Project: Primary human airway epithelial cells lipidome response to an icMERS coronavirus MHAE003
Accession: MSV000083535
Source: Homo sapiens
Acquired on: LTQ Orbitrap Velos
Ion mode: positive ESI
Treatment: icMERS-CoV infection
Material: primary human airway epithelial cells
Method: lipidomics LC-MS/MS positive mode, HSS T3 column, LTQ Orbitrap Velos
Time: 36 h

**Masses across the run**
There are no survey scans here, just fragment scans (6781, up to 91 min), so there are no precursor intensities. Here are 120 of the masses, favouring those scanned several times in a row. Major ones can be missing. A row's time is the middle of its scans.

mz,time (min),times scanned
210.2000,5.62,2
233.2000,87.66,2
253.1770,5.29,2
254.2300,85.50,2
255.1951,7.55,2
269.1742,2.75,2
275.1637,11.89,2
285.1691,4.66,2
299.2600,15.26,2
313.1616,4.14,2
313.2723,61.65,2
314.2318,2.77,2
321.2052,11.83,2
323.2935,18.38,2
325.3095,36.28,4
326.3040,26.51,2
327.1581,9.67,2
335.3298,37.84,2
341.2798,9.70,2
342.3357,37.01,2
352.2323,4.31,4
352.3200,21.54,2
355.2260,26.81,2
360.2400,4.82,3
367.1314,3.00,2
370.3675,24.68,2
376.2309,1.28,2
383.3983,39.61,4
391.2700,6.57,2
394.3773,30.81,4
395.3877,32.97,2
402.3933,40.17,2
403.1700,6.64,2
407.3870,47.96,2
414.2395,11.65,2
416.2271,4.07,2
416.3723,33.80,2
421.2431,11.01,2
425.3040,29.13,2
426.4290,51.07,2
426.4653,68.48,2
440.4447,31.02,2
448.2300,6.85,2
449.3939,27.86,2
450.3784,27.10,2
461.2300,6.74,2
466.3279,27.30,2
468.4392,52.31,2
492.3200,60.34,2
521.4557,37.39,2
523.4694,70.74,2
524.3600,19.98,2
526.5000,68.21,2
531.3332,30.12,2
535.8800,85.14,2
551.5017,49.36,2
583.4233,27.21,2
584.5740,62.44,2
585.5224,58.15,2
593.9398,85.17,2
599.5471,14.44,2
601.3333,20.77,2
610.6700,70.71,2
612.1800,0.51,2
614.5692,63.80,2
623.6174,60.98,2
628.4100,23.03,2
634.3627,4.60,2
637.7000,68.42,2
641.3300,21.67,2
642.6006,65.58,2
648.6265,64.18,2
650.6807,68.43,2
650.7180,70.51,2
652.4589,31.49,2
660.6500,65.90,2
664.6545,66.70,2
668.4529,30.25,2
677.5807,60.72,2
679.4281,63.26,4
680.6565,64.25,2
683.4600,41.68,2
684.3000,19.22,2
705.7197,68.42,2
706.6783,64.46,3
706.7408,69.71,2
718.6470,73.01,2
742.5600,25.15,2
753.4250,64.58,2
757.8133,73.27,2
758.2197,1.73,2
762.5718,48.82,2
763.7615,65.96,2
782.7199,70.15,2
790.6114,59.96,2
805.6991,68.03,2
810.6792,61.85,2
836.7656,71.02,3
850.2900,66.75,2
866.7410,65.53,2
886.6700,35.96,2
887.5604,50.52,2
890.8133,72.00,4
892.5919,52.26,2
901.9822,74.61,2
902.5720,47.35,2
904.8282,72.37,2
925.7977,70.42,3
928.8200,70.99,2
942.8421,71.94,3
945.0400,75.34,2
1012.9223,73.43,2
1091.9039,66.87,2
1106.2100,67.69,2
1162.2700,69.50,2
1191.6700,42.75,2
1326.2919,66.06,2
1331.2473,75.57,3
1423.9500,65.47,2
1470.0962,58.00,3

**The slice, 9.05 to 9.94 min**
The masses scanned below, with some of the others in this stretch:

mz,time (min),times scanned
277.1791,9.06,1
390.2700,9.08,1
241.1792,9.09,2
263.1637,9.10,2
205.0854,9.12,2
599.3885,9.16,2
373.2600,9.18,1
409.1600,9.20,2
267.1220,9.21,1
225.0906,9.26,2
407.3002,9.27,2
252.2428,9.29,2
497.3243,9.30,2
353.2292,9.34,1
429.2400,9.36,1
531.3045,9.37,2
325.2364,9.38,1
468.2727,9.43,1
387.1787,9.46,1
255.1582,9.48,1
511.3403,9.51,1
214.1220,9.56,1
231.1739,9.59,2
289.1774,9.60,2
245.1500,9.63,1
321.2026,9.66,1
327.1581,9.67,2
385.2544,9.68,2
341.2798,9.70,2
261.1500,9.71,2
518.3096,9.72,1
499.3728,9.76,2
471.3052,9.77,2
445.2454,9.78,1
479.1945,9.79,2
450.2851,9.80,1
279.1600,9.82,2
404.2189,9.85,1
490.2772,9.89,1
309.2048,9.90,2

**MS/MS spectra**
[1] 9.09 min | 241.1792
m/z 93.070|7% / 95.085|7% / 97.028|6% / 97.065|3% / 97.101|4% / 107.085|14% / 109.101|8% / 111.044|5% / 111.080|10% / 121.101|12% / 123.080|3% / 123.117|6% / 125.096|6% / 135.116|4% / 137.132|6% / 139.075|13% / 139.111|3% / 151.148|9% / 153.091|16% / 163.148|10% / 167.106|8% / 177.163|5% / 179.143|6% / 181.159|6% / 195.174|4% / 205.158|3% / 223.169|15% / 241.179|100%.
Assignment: Fragment formulas: 223.169 C14H23O2+, 153.091 C9H13O2+, 139.075 C8H11O2+, 121.101 C9H13+, 111.080 C7H11O+, 107.085 C8H11+. Composition C14H25O3+; not identified further.

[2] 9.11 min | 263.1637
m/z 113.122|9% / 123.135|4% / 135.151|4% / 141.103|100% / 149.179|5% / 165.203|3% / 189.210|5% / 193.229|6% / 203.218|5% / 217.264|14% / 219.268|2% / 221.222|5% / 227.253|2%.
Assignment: Composition C16H23O3+; not identified further. This scan alone may not settle the call. Some main peaks are unassigned, so the spectrum may be mixed.

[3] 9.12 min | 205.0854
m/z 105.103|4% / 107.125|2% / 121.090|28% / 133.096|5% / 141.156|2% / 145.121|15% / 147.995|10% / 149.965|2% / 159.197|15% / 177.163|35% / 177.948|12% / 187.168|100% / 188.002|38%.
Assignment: Composition C12H13O3+; not identified further. This scan alone may not settle the call. Some main peaks are unassigned, so the spectrum may be mixed.

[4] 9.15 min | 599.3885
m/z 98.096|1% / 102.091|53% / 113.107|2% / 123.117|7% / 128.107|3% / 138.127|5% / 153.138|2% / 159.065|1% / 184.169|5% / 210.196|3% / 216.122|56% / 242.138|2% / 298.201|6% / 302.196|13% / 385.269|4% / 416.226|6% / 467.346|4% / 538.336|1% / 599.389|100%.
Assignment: Small ions: 138.127 C9H16N+, 123.117 C9H15+. Formula candidates: C31H55N2O9+, score 0.11. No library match.

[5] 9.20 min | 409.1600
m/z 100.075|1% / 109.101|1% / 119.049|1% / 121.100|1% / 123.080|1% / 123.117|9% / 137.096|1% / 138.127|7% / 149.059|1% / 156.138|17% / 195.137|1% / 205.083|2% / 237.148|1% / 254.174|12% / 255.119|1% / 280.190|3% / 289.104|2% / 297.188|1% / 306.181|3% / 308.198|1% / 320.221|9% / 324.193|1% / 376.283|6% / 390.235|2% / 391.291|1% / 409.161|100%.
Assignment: Small ions: 138.127 C9H16N+, 123.117 C9H15+, 109.101 C8H13+. No formula scored well. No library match.

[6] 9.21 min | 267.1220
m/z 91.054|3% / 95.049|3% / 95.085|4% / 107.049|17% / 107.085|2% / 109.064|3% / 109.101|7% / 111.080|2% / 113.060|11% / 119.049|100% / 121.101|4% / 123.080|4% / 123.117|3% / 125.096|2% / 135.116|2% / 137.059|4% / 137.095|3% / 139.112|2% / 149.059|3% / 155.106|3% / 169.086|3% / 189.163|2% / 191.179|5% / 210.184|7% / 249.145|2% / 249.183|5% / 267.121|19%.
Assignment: Assigned ions: 119.049 C8H7O+, 113.060 C6H9O2+, 107.049 C7H7O+. Ion C14H19O5+, likely [M+H]+ of C14H18O5; structure open.

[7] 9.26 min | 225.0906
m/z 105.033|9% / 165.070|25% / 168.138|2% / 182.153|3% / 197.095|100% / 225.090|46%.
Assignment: Fragments: 197.095 C14H13O+, 165.070 C13H9+, 105.033 C7H5O+. Composition C15H13O2+; not identified further.

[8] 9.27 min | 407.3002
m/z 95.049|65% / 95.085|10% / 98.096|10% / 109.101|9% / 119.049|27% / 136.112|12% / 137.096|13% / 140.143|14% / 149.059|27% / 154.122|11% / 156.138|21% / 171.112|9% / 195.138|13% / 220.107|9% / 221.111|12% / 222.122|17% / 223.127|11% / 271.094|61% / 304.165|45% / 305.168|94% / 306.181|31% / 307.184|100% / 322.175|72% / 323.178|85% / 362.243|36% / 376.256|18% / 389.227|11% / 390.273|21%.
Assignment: Mass differences fit NH3 to 390.273, C2H7N to 362.243. Best ion formula, uncertain: C22H39N4O3+. This scan alone may not settle the call.

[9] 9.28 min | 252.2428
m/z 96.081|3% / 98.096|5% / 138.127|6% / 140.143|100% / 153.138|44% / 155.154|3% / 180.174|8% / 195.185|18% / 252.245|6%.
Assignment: Assigned ions: 195.185 C12H23N2+, 153.138 C9H17N2+, 140.143 C9H18N+. Ion C15H30N3+, likely [M+H]+ of C15H29N3; structure open.

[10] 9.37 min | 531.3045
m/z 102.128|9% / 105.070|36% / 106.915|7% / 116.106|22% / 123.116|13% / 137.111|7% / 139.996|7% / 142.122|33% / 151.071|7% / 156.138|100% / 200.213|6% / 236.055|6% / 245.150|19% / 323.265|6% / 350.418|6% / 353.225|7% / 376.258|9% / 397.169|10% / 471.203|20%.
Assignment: Small ions: 123.116 C9H15+, 105.070 C8H9+, 102.128 C6H16N+. No formula scored well. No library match.

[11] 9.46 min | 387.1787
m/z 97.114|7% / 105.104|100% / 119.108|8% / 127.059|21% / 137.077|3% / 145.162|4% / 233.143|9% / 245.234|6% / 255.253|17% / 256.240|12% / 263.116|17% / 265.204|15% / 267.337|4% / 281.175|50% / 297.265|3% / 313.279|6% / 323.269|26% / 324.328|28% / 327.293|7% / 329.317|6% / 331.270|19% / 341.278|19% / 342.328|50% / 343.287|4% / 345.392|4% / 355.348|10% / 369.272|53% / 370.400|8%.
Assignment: Best ion formula, uncertain: C22H27O6+. This scan alone may not settle the call. Some main peaks are unassigned, so the spectrum may be mixed.

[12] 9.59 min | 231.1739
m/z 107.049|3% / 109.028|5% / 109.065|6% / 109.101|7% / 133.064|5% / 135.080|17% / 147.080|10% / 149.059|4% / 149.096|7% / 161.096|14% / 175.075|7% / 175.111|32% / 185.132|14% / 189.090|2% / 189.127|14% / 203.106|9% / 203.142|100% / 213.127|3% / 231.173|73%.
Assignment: Composition C16H23O+; not identified further.

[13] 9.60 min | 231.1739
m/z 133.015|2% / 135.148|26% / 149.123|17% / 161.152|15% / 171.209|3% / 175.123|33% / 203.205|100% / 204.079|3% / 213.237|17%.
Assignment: Composition C16H23O+; not identified further. This scan alone may not settle the call. Some main peaks are unassigned, so the spectrum may be mixed.

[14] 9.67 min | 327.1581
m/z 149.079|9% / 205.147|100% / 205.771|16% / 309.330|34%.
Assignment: Composition C20H23O4+; not identified further. This scan alone may not settle the call. Some main peaks are unassigned, so the spectrum may be mixed.

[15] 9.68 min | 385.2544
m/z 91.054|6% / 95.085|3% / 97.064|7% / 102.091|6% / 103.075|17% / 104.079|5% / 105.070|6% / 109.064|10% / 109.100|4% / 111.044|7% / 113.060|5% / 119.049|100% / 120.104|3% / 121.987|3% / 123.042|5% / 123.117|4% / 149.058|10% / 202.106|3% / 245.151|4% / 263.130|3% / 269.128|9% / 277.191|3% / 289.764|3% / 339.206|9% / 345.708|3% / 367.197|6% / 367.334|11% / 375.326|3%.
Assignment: Small ions: 111.044 C6H7O2+, 105.070 C8H9+, 91.054 C7H7+. No formula scored well. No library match.

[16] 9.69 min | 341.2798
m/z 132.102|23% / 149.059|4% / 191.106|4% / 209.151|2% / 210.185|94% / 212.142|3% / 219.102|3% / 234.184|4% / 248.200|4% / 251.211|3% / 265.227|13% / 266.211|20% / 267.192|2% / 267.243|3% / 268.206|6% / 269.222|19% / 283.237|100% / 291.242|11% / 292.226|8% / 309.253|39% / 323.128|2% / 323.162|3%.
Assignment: Mass differences fit CH4O to 309.253. Formula candidates: C19H37N2O3+, score 0.17. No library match.

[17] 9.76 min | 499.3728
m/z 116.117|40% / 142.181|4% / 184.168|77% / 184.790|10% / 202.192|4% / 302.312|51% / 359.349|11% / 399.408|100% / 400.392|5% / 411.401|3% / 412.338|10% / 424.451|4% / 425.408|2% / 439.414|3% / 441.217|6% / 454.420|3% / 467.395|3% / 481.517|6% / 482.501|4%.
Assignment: Assigned product ions: 359.349 C22H47O3+, 184.168 C11H22NO+. Best ion formula, uncertain: C27H51N2O6+.

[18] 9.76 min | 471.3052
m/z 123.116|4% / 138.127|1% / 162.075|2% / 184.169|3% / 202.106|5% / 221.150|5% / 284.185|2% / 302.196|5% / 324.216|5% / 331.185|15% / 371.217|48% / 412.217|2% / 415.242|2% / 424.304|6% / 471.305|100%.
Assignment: Best ion formula, uncertain: C24H43N2O7+. This scan alone may not settle the call.

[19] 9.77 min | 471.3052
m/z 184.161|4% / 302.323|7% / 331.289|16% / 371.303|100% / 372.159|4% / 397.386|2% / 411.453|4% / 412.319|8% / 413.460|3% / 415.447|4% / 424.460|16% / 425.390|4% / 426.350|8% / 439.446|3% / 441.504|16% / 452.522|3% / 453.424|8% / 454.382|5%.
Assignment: Best ion formula, uncertain: C24H43N2O7+. This scan alone may not settle the call.

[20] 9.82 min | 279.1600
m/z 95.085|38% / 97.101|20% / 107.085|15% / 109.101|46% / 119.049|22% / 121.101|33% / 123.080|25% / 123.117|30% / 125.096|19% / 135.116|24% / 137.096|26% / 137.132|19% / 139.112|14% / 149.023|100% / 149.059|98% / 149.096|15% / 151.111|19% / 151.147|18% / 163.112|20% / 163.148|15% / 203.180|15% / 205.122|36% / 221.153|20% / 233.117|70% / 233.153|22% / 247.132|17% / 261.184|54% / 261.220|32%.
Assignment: Best ion formula, uncertain: C16H23O4+. This scan alone may not settle the call.

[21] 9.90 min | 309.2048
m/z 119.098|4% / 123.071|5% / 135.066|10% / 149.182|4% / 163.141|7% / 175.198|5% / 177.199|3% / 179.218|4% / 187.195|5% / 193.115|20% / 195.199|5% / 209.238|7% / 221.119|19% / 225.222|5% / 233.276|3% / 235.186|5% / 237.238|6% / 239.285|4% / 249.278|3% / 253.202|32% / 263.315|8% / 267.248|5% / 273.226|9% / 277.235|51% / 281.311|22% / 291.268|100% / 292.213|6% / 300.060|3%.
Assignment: Best ion formula, uncertain: C18H29O4+. This scan alone may not settle the call. Some main peaks are unassigned, so the spectrum may be mixed.

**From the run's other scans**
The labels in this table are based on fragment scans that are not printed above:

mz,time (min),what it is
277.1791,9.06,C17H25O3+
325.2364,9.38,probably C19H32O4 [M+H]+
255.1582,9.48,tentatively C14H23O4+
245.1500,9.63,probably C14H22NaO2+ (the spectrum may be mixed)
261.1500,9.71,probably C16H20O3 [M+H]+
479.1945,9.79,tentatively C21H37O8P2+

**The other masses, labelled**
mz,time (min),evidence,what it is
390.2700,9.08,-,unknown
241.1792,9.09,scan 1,C14H25O3+
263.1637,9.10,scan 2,probably C16H23O3+ (the spectrum may be mixed)
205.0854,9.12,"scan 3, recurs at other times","probably C12H13O3+ (the spectrum may be mixed) (perhaps background, or a peak's tail)"
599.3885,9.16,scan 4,unknown
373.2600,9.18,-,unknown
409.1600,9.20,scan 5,unknown
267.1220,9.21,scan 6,probably C14H18O5 [M+H]+
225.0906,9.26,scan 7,C15H13O2+
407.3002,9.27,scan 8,tentatively C22H39N4O3+
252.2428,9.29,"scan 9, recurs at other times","probably C15H29N3 [M+H]+ (perhaps background, or a peak's tail)"
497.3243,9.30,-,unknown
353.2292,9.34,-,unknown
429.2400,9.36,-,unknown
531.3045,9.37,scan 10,unknown
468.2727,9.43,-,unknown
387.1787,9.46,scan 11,tentatively C22H27O6+ (the spectrum may be mixed)
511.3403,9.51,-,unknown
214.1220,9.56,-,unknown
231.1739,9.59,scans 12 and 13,C16H23O+
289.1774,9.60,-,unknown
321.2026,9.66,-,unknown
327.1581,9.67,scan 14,probably C20H23O4+ (the spectrum may be mixed)
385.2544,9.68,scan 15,unknown
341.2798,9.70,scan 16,unknown
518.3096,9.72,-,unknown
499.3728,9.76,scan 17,tentatively C27H51N2O6+
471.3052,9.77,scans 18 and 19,tentatively C24H43N2O7+
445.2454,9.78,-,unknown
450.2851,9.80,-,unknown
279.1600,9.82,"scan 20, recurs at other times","tentatively C16H23O4+ (perhaps background, or a peak's tail)"
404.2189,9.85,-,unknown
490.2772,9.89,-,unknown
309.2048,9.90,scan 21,tentatively C18H29O4+ (the spectrum may be mixed)